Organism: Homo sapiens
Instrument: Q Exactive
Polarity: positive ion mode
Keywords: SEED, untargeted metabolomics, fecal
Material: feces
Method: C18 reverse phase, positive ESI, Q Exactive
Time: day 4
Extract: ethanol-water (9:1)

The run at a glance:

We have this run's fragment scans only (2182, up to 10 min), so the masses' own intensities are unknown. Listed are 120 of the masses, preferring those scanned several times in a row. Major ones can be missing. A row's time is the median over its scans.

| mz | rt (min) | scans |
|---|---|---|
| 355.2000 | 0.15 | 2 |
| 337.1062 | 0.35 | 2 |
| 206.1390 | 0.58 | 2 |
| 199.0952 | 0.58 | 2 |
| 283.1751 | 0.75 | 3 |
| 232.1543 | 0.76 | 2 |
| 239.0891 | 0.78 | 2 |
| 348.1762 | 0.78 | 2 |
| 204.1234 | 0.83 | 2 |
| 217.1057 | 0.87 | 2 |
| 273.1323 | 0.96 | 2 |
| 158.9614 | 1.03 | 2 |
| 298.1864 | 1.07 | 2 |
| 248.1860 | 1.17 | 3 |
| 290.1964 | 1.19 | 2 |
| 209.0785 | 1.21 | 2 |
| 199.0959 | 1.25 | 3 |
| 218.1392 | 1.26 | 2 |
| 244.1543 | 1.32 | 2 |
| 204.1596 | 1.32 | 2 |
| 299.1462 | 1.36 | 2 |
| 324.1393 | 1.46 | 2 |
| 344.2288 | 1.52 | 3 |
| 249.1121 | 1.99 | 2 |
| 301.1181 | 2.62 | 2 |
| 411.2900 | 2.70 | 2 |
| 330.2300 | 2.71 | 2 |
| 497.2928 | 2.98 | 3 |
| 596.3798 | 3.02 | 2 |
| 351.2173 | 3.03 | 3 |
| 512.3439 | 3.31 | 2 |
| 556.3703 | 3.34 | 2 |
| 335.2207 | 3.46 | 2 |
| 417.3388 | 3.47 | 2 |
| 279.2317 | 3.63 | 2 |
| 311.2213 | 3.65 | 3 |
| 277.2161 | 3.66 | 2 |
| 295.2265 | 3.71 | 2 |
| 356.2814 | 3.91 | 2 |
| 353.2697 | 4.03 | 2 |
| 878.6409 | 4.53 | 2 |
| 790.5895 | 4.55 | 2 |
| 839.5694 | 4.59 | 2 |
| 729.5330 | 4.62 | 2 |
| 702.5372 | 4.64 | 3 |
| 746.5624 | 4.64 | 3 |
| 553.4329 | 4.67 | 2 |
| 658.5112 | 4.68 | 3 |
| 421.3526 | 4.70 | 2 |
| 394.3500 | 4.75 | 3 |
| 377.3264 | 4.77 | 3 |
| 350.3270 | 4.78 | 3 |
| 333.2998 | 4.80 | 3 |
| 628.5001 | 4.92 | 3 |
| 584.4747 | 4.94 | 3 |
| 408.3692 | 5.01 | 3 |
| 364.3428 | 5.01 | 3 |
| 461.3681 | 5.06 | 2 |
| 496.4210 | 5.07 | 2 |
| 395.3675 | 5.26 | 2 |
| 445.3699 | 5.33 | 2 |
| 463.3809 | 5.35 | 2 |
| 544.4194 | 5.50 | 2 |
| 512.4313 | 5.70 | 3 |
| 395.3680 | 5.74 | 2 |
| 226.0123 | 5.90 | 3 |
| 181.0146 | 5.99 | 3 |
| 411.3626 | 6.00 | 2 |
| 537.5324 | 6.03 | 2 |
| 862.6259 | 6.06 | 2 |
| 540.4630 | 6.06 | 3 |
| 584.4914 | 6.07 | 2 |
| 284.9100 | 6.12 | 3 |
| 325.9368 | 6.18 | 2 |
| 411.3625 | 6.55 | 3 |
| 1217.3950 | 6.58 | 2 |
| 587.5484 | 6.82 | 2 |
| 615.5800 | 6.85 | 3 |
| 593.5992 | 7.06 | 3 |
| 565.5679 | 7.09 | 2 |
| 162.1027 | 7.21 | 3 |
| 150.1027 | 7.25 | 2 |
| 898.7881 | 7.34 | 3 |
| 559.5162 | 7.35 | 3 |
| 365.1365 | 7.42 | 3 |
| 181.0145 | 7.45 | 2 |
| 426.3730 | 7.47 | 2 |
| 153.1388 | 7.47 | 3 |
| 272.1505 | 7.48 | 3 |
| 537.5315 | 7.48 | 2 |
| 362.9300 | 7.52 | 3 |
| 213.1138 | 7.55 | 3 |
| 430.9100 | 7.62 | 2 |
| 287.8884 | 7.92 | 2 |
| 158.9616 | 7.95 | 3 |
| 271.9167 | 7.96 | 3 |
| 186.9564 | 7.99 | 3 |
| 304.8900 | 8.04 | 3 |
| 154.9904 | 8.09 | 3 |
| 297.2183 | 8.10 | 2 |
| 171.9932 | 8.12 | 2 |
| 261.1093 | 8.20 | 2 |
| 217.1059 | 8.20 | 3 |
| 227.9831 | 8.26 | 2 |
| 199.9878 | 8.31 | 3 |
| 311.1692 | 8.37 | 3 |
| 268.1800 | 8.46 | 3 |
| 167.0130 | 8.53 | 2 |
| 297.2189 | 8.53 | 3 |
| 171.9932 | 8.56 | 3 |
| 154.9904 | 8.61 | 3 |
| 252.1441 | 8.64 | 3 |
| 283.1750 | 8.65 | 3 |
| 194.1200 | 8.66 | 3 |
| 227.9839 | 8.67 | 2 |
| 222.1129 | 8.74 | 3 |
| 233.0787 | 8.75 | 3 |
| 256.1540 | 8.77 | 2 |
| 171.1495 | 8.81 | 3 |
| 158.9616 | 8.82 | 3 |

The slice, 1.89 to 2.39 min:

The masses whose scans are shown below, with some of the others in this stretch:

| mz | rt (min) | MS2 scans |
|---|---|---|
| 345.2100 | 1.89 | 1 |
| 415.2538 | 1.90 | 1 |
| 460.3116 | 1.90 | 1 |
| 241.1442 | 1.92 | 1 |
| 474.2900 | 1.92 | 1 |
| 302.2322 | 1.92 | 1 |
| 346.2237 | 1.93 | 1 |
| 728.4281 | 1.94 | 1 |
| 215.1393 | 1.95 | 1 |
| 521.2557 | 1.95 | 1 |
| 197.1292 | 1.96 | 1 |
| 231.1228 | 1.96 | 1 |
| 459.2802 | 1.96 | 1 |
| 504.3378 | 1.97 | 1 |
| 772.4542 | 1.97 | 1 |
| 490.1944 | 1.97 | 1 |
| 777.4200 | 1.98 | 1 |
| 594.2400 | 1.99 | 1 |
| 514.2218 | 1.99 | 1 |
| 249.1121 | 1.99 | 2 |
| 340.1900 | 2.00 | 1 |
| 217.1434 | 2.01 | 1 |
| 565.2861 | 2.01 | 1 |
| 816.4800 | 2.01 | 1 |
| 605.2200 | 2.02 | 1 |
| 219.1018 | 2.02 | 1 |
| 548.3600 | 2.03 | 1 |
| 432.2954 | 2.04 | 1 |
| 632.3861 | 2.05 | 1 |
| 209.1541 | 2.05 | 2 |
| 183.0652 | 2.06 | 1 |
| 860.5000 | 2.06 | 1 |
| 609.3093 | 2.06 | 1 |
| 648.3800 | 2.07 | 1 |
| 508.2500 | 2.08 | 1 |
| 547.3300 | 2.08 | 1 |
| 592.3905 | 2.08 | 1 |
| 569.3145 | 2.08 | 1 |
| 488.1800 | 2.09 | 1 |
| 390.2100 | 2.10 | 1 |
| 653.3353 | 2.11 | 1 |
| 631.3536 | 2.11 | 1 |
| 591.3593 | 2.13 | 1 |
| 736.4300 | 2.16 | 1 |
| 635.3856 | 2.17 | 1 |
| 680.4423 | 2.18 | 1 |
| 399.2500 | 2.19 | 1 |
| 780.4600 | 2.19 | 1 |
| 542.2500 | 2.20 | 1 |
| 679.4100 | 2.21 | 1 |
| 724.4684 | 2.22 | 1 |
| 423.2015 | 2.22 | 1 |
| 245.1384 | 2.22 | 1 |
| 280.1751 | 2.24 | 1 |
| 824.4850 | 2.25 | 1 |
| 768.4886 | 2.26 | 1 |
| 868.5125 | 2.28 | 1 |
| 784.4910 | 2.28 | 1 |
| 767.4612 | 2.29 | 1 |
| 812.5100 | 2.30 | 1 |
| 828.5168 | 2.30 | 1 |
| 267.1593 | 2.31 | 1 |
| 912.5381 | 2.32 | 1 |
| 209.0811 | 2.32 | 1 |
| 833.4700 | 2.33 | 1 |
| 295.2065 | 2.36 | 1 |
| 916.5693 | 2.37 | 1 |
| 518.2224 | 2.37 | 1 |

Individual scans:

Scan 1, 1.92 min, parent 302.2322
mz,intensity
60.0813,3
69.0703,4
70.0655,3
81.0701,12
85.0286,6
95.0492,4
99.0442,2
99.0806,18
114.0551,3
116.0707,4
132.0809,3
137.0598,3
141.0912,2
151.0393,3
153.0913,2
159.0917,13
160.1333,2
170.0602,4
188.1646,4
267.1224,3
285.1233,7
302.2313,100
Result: Best ion formula, uncertain: C16H32NO4+. Another ion of the same compound would help confirm this. (p = 0.54).
Fragment ions: m/z 60.0813 C3H10N+ | m/z 69.0703 C5H9+ | m/z 70.0655 C4H8N+ | m/z 81.0701 C6H9+ | m/z 85.0286 C4H5O2+ | m/z 95.0492 C6H7O+ | m/z 99.0442 C5H7O2+ | m/z 99.0806 C6H11O+ | m/z 114.0551 C5H8NO2+ | m/z 116.0707 C5H10NO2+ | m/z 132.0809 C9H10N+ | m/z 137.0598 C8H9O2+ | m/z 141.0912 C8H13O2+ | m/z 153.0913 C9H13O2+ | m/z 160.1333 C8H18NO2+ | m/z 188.1646 C10H22NO2+ | m/z 302.2313 C16H32NO4+ precursor

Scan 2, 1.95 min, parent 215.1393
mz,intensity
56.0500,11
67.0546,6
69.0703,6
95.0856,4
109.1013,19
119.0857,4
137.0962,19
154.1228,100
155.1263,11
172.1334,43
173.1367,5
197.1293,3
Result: Likely Dethiobiotin, CC1NC(=O)NC1CCCCCC(=O)O (C10H18N2O3, [M+H]+). (p = 0.78).
Fragment ions: m/z 56.0500 C3H6N+ | m/z 67.0546 C5H7+ | m/z 69.0703 C5H9+ | m/z 95.0856 C7H11+ | m/z 109.1013 C8H13+ | m/z 119.0857 C9H11+ | m/z 137.0962 C9H13O+ | m/z 154.1228 C9H16NO+ | m/z 172.1334 C9H18NO2+
Ranked candidates for C10H18N2O3 [M+H]+: Dethiobiotin, CC1NC(=O)NC1CCCCCC(=O)O (0.78) | other (0.22)

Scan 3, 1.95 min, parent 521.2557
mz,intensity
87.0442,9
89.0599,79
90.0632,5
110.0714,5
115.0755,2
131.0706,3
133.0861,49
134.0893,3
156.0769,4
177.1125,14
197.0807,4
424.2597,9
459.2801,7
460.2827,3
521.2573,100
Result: Ion C22H42NaO12+, likely [M+Na]+ of C22H42O12; structure open. Another ion of the same compound would help confirm this. (p = 0.87).
Fragment ions: m/z 87.0442 C4H7O2+ | m/z 89.0599 C4H9O2+ | m/z 133.0861 C6H13O3+ | m/z 177.1125 C8H17O4+ | m/z 197.0807 C10H13O4+ | m/z 521.2573 C22H42NaO12+ precursor

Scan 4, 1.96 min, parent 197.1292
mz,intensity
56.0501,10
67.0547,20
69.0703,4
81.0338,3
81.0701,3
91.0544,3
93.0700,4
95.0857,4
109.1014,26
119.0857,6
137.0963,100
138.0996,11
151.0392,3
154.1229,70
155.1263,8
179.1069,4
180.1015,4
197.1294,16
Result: Comes out with scan 2, and together they fit one molecule, C10H18N2O3, as [M+H]+ there and [M+H-H2O]+ here. That would make the ion C10H17N2O2+.
Fragment ions: m/z 56.0501 C3H6N+ | m/z 67.0547 C5H7+ | m/z 69.0703 C5H9+ | m/z 95.0857 C7H11+ | m/z 109.1014 C8H13+ | m/z 119.0857 C9H11+ | m/z 137.0963 C9H13O+ | m/z 154.1229 C9H16NO+ | m/z 197.1294 C10H17N2O2+ precursor

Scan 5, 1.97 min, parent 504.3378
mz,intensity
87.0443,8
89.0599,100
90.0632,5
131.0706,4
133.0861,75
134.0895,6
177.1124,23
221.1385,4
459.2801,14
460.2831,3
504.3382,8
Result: [M+NH4]+ of C22H46O11; best candidate, uncertain: CCOCCOCCOCCOCCOCCOCCOCCOCCOCCOCCO. (p = 0.64).
Fragment ions: m/z 87.0443 C4H7O2+ | m/z 89.0599 C4H9O2+ | m/z 133.0861 C6H13O3+ | m/z 177.1124 C8H17O4+ | m/z 221.1385 C10H21O5+ | m/z 459.2801 C20H43O11+ | m/z 504.3382 C22H50NO11+ precursor
Ranked candidates for C22H46O11 [M+NH4]+: CCOCCOCCOCCOCCOCCOCCOCCOCCOCCOCCO (0.64) | OCCOCCOCCOCCOCCCCOCCOCCOCCOCCOCCO (0.03) | other (0.33)

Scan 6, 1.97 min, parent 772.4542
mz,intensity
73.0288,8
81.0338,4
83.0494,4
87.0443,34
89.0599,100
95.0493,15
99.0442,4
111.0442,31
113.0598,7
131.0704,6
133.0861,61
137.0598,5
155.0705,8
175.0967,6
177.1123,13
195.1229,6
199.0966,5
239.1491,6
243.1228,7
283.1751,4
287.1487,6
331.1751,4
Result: Fragments with one fitting formula: 89.0599 C4H9O2+, 87.0443 C4H7O2+, 73.0288 C3H5O2+. Formula: undetermined. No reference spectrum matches.

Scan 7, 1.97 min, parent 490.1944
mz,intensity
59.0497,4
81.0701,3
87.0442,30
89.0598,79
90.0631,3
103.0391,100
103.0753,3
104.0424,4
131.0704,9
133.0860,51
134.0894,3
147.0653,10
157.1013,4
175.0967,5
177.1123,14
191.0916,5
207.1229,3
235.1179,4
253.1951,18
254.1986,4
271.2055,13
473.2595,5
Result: Fragments with one fitting formula: 103.0391 C4H7O3+, 89.0598 C4H9O2+, 87.0442 C4H7O2+. Ranked ion formulas (unconfirmed): C21H32NO12+ 0.23. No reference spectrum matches.

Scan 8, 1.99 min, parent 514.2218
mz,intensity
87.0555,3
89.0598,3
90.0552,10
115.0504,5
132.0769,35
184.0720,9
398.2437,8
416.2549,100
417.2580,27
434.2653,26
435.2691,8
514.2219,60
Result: Mass differences fit SO3 to 434.2653. Fragments with one fitting formula: 115.0504 C4H7N2O2+, 90.0552 C3H8NO2+. Ranked ion formulas (unconfirmed): C23H36N3O8S+ 0.09. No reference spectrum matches.

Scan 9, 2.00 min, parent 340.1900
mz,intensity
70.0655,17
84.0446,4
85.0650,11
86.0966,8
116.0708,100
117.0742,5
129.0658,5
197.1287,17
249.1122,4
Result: Ranked ion formulas (unconfirmed): C13H30N3O5S+ 0.52. Top candidate: [M+H]+ of C13H29N3O5S. If C13H30N3O5S+: fragment formulas: 197.1287 C10H17N2O2+, 129.0658 C5H9N2O2+, 116.0708 C5H10NO2+, 86.0966 C5H12N+, 85.0650 C5H9O+, 84.0446 C4H6NO+, 70.0655 C4H8N+. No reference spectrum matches.

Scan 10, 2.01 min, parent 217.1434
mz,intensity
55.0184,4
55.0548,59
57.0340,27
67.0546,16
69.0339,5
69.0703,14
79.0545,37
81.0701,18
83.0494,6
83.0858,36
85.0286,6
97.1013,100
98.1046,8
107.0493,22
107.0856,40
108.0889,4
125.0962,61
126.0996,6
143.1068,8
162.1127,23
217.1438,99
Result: A weak lead: MG 8:0;O, C11H22O5, [M+H-H2O]+. (p = 0.77).
Fragment ions: m/z 55.0184 C3H3O+ | m/z 55.0548 C4H7+ | m/z 57.0340 C3H5O+ | m/z 67.0546 C5H7+ | m/z 69.0339 C4H5O+ | m/z 69.0703 C5H9+ | m/z 79.0545 C6H7+ | m/z 81.0701 C6H9+ | m/z 83.0494 C5H7O+ | m/z 83.0858 C6H11+ | m/z 85.0286 C4H5O2+ | m/z 97.1013 C7H13+ | m/z 107.0493 C7H7O+ | m/z 107.0856 C8H11+ | m/z 125.0962 C8H13O+ | m/z 143.1068 C8H15O2+ | m/z 217.1438 C11H21O4+ precursor

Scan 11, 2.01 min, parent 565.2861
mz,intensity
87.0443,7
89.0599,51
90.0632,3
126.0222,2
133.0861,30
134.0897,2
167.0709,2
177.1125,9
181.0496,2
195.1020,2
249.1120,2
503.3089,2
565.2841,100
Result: Best ion formula, uncertain: C24H46NaO13+. Another ion of the same compound would help confirm this. (p = 0.54).
Fragment ions: m/z 87.0443 C4H7O2+ | m/z 89.0599 C4H9O2+ | m/z 133.0861 C6H13O3+ | m/z 167.0709 C9H11O3+ | m/z 177.1125 C8H17O4+ | m/z 565.2841 C24H46NaO13+ precursor

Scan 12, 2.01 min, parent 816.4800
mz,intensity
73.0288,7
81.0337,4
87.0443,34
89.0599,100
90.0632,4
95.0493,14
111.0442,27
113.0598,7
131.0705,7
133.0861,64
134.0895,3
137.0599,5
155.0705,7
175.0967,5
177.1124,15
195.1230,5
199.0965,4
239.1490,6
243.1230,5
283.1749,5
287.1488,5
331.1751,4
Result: Fragments with one fitting formula: 89.0599 C4H9O2+, 87.0443 C4H7O2+, 73.0288 C3H5O2+. Formula: undetermined. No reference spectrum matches.

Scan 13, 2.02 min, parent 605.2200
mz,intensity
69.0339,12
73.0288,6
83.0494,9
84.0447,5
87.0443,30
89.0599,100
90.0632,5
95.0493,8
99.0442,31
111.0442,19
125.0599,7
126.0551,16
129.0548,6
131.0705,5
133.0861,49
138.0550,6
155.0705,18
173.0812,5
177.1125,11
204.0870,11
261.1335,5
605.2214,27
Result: Tentatively Lyoniresinol 9'-glucoside, COc1cc(C2c3c(cc(OC)c(O)c3OC)CC(CO)C2COC2OC(CO)C(O)C(O)C2O)cc(OC)c1O or a related isomer (C28H38O13, [M+Na]+). This scan alone may not settle the call. (p = 0.64).
Fragment ions: m/z 69.0339 C4H5O+ | m/z 73.0288 C3H5O2+ | m/z 83.0494 C5H7O+ | m/z 87.0443 C4H7O2+ | m/z 89.0599 C4H9O2+ | m/z 95.0493 C6H7O+ | m/z 99.0442 C5H7O2+ | m/z 111.0442 C6H7O2+ | m/z 125.0599 C7H9O2+ | m/z 129.0548 C6H9O3+ | m/z 131.0705 C6H11O3+ | m/z 133.0861 C6H13O3+ | m/z 155.0705 C8H11O3+ | m/z 173.0812 C8H13O4+ | m/z 177.1125 C8H17O4+ | m/z 261.1335 C12H21O6+ | m/z 605.2214 C28H38NaO13+ precursor
Ranked candidates for C28H38O13 [M+Na]+: Lyoniresinol 9'-glucoside, COc1cc(C2c3c(cc(OC)c(O)c3OC)CC(CO)C2COC2OC(CO)C(O)C(O)C2O)cc(OC)c1O (0.21) | Lyoniresinol 9-glucoside, COc1cc(C2c3c(cc(OC)c(O)c3OC)CC(COC3OC(CO)C(O)C(O)C3O)C2CO)cc(OC)c1O (0.04) | COc1cc(C2c3c(cc(OC)c(O)c3OC)CC(CO)C2C2(OC)OC(CO)C(O)C(O)C2O)cc(OC)c1O (0.03) | other (0.72)

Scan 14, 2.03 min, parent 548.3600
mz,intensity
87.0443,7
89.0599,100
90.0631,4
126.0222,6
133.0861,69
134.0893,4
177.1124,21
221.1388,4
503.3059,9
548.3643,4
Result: Fragments with one fitting formula: 89.0599 C4H9O2+, 87.0443 C4H7O2+. Formula: undetermined. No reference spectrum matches.

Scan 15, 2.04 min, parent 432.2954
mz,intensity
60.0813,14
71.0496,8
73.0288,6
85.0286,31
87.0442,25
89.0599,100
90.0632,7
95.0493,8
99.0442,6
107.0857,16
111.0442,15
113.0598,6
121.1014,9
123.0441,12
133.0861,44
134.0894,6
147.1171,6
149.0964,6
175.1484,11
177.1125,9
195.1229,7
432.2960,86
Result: Ranked ion formulas (unconfirmed): C22H42NO7+ 0.70. If C22H42NO7+: assigned product ions: 195.1229 C8H19O5+, 177.1125 C8H17O4+, 175.1484 C13H19+, 149.0964 C10H13O+, 147.1171 C11H15+, 133.0861 C6H13O3+, 123.0441 C7H7O2+, 121.1014 C9H13+, 113.0598 C6H9O2+, 111.0442 C6H7O2+, 107.0857 C8H11+, 99.0442 C5H7O2+, 95.0493 C6H7O+, 89.0599 C4H9O2+, 87.0442 C4H7O2+, 85.0286 C4H5O2+, 73.0288 C3H5O2+, 71.0496 C4H7O+, 60.0813 C3H10N+. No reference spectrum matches.

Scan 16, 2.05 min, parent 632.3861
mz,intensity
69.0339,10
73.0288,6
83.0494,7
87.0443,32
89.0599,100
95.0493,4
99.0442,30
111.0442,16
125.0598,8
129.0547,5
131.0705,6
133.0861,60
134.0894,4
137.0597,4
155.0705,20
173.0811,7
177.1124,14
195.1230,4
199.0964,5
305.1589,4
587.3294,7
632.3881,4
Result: Best ion formula, uncertain: C28H58NO14+. (p = 0.59).
Fragment ions: m/z 69.0339 C4H5O+ | m/z 73.0288 C3H5O2+ | m/z 83.0494 C5H7O+ | m/z 87.0443 C4H7O2+ | m/z 89.0599 C4H9O2+ | m/z 95.0493 C6H7O+ | m/z 99.0442 C5H7O2+ | m/z 111.0442 C6H7O2+ | m/z 125.0598 C7H9O2+ | m/z 129.0547 C6H9O3+ | m/z 131.0705 C6H11O3+ | m/z 133.0861 C6H13O3+ | m/z 137.0597 C8H9O2+ | m/z 155.0705 C8H11O3+ | m/z 173.0811 C8H13O4+ | m/z 177.1124 C8H17O4+ | m/z 199.0964 C10H15O4+ | m/z 305.1589 C14H25O7+ | m/z 587.3294 C26H51O14+ | m/z 632.3881 C28H58NO14+ precursor

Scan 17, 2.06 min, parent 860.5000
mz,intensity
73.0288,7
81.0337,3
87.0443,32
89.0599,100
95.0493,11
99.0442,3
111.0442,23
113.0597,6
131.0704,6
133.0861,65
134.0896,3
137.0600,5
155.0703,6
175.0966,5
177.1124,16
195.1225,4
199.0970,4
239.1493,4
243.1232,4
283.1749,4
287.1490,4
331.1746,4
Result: Fragments with one fitting formula: 89.0599 C4H9O2+, 87.0443 C4H7O2+, 73.0288 C3H5O2+. Formula: undetermined. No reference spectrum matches.

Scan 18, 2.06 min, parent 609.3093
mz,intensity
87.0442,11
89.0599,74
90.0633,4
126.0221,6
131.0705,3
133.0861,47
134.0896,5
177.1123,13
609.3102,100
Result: Ion C26H50NaO14+, likely [M+Na]+ of C26H50O14; structure open. Another ion of the same compound would help confirm this. (p = 0.83).
Fragment ions: m/z 87.0442 C4H7O2+ | m/z 89.0599 C4H9O2+ | m/z 131.0705 C6H11O3+ | m/z 133.0861 C6H13O3+ | m/z 177.1123 C8H17O4+ | m/z 609.3102 C26H50NaO14+ precursor

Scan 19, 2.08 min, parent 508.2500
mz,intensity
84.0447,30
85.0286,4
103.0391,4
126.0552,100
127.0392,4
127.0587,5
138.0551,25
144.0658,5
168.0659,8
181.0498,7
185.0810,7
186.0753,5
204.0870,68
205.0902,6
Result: Fragments with one fitting formula: 168.0659 C8H10NO3+, 84.0447 C4H6NO+. Ranked ion formulas (unconfirmed): C21H38N3O11+ 0.10. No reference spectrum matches.

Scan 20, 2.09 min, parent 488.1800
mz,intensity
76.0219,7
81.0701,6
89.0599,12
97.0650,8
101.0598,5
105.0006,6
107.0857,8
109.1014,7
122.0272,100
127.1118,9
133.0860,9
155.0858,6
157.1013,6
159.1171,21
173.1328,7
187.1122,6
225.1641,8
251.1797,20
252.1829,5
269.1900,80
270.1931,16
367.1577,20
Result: Fragments with one fitting formula: 173.1328 C13H17+, 159.1171 C12H15+, 157.1013 C12H13+, 155.0858 C12H11+, 109.1014 C8H13+, 107.0857 C8H11+, 97.0650 C6H9O+, 89.0599 C4H9O2+, 81.0701 C6H9+. Formula: undetermined. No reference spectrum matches.

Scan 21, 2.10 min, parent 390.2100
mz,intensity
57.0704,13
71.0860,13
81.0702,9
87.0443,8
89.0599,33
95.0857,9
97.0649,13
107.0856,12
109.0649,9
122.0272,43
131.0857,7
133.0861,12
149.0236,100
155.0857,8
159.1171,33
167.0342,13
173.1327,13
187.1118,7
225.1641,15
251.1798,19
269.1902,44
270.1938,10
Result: Ion C22H32NO3S+, likely [M+H]+ of C22H31NO3S; structure open. (p = 0.78).
Fragment ions: m/z 57.0704 C4H9+ | m/z 71.0860 C5H11+ | m/z 81.0702 C6H9+ | m/z 87.0443 C4H7O2+ | m/z 95.0857 C7H11+ | m/z 97.0649 C6H9O+ | m/z 107.0856 C8H11+ | m/z 109.0649 C7H9O+ | m/z 122.0272 C3H8NO2S+ | m/z 131.0857 C10H11+ | m/z 149.0236 C8H5O3+ | m/z 155.0857 C12H11+ | m/z 159.1171 C12H15+ | m/z 173.1327 C13H17+ | m/z 187.1118 C13H15O+ | m/z 225.1641 C17H21+ | m/z 251.1798 C19H23+ | m/z 269.1902 C19H25O+

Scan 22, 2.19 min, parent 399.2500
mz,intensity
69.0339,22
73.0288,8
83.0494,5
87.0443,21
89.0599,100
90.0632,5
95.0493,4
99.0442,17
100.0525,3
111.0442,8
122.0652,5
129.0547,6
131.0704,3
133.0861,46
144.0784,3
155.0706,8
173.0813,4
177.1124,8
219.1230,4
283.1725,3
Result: Fragments with one fitting formula: 155.0706 C8H11O3+, 89.0599 C4H9O2+, 87.0443 C4H7O2+, 73.0288 C3H5O2+, 69.0339 C4H5O+. Ranked ion formulas (unconfirmed): C20H35N2O6+ 0.43; C18H40O7P+ 0.10. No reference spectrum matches.

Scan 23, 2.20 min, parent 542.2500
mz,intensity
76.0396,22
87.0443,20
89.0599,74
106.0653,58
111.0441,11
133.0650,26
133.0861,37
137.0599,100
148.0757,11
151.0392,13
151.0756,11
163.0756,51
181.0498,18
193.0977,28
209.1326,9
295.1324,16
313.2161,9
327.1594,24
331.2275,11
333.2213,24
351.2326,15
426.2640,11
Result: Fragments with one fitting formula: 106.0653 C7H8N+, 89.0599 C4H9O2+, 87.0443 C4H7O2+, 76.0396 C2H6NO2+. Formula: undetermined. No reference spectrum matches.

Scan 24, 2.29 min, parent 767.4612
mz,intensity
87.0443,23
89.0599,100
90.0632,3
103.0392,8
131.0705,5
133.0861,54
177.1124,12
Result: Likely HO-PEG17-OH, OCCOCCOCCOCCOCCOCCOCCOCCOCCOCCOCCOCCOCCOCCOCCOCCOCCO (C34H70O18, [M+H]+). (p = 0.80).
Fragment ions: m/z 87.0443 C4H7O2+ | m/z 89.0599 C4H9O2+ (*CCOCCO) | m/z 103.0392 C4H7O3+ | m/z 131.0705 C6H11O3+ | m/z 133.0861 C6H13O3+ (*CCOCCOCCO) | m/z 177.1124 C8H17O4+ (*CCOCCOCCOCCO)
Ranked candidates for C34H70O18 [M+H]+: HO-PEG17-OH, OCCOCCOCCOCCOCCOCCOCCOCCOCCOCCOCCOCCOCCOCCOCCOCCOCCO (0.80) | other (0.20)

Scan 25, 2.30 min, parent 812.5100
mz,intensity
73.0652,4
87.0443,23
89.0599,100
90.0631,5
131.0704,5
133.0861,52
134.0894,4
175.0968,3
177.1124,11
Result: Fragments with one fitting formula: 89.0599 C4H9O2+, 87.0443 C4H7O2+. Formula: undetermined. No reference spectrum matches.

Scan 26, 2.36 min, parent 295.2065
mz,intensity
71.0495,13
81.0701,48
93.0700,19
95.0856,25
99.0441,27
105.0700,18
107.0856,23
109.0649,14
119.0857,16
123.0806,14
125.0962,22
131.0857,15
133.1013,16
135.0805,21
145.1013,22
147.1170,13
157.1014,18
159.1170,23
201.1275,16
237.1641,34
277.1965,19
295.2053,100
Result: Best ion formula, uncertain: C21H27O+. (p = 0.71).
Fragment ions: m/z 71.0495 C4H7O+ | m/z 81.0701 C6H9+ | m/z 93.0700 C7H9+ | m/z 95.0856 C7H11+ | m/z 105.0700 C8H9+ | m/z 107.0856 C8H11+ | m/z 109.0649 C7H9O+ | m/z 119.0857 C9H11+ | m/z 123.0806 C8H11O+ | m/z 125.0962 C8H13O+ | m/z 131.0857 C10H11+ | m/z 133.1013 C10H13+ | m/z 135.0805 C9H11O+ | m/z 145.1013 C11H13+ | m/z 147.1170 C11H15+ | m/z 157.1014 C12H13+ | m/z 159.1170 C12H15+ | m/z 201.1275 C14H17O+ | m/z 237.1641 C18H21+ | m/z 277.1965 C21H25+ | m/z 295.2053 C21H27O+ precursor

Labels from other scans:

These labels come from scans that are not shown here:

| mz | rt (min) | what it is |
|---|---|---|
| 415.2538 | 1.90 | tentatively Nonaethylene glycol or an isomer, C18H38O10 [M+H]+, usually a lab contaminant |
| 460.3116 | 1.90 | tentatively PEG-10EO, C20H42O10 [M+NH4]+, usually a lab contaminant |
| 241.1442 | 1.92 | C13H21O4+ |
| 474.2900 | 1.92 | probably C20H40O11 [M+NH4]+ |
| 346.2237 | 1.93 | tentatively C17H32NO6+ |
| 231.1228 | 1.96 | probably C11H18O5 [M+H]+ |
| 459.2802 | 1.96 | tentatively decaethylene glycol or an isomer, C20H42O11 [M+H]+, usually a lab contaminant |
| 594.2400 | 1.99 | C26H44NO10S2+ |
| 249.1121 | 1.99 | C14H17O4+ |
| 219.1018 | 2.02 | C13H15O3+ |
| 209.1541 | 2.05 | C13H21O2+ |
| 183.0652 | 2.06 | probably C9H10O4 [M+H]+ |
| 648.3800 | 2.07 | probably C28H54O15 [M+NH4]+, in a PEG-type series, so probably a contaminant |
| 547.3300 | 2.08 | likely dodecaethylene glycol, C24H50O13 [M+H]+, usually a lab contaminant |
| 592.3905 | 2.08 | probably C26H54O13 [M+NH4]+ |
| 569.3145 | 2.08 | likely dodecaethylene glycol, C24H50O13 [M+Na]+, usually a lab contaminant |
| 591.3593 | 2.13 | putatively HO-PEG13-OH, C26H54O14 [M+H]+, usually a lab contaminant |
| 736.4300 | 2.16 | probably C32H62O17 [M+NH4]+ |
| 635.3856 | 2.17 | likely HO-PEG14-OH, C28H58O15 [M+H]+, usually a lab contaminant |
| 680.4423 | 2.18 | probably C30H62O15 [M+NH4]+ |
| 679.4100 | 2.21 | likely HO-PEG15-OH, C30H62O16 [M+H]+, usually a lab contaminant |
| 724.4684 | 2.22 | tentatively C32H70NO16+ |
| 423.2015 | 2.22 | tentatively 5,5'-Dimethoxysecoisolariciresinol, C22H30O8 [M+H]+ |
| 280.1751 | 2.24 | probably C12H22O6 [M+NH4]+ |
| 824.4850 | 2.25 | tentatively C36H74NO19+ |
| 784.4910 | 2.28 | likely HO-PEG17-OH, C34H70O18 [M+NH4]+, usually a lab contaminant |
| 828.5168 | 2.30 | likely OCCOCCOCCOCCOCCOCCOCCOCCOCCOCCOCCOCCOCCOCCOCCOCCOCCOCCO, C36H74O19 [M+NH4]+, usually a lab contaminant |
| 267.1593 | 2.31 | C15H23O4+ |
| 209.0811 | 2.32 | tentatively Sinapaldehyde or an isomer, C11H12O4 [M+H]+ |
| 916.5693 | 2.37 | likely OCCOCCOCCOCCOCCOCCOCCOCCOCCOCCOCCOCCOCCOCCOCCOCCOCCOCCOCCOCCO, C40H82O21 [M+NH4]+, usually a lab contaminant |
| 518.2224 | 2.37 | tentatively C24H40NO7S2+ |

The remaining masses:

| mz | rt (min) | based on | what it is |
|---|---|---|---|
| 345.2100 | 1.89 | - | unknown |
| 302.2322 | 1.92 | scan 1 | tentatively C16H32NO4+ |
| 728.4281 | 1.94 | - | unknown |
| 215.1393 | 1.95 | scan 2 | likely Dethiobiotin, C10H18N2O3 [M+H]+ |
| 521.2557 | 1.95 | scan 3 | probably C22H42O12 [M+Na]+ |
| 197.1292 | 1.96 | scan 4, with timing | probably [M+H-H2O]+ of the molecule that gives 215.1393 (likely Dethiobiotin) |
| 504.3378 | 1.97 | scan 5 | tentatively CCOCCOCCOCCOCCOCCOCCOCCOCCOCCOCCO, C22H46O11 [M+NH4]+, usually a lab contaminant |
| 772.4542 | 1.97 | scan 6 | unknown |
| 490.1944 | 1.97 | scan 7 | unknown |
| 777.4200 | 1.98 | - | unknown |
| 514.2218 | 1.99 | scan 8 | unknown |
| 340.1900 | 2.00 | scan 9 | unknown |
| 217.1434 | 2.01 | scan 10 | tentatively MG 8:0;O, C11H22O5 [M+H-H2O]+ |
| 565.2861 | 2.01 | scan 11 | tentatively C24H46NaO13+ |
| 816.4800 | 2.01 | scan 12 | unknown |
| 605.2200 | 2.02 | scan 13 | tentatively Lyoniresinol 9'-glucoside or an isomer, C28H38O13 [M+Na]+ |
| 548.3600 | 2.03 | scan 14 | unknown |
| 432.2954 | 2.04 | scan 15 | unknown |
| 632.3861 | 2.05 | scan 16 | tentatively C28H58NO14+ |
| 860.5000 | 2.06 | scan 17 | unknown |
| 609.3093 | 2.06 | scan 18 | probably C26H50O14 [M+Na]+ |
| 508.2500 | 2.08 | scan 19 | unknown |
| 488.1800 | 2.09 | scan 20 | unknown |
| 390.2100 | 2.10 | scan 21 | probably C22H31NO3S [M+H]+ |
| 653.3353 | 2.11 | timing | probably [M+Na]+ of the molecule that gives 648.3800 (C28H54O15), in a PEG-type series, so probably a contaminant |
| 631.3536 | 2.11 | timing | probably [M+H]+ of the molecule that gives 648.3800 (C28H54O15), in a PEG-type series, so probably a contaminant |
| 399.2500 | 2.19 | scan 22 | unknown |
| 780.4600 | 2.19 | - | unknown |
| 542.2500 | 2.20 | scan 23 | unknown |
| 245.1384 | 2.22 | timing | probably [M+H-H2O]+ of the molecule that gives 280.1751 (C12H22O6) |
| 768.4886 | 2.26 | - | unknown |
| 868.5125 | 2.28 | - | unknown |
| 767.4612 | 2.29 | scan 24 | likely HO-PEG17-OH, C34H70O18 [M+H]+, usually a lab contaminant |
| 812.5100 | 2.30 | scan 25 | unknown |
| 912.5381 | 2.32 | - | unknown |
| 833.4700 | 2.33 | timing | probably [M+Na]+ of the molecule that gives 828.5168 (C36H74O19), usually a lab contaminant |
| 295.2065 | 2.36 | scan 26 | tentatively C21H27O+ |

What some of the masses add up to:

- At 1.95 min, 2 masses probably come from one molecule, likely Dethiobiotin (C10H18N2O3): 215.1393 [M+H]+ and 197.1292 [M+H-H2O]+.
- At 2.07 min, 3 masses probably come from one molecule, C28H54O15, in a PEG-type series, so probably a contaminant: 648.3800 [M+NH4]+, 631.3536 [M+H]+ and 653.3353 [M+Na]+.
- At 2.24 min, 2 masses probably come from one molecule, C12H22O6: 280.1751 [M+NH4]+ and 245.1384 [M+H-H2O]+.
- At 2.30 min, 2 masses probably come from one molecule, likely OCCOCCOCCOCCOCCOCCOCCOCCOCCOCCOCCOCCOCCOCCOCCOCCOCCOCCO (C36H74O19), usually a lab contaminant: 828.5168 [M+NH4]+ and 833.4700 [M+Na]+.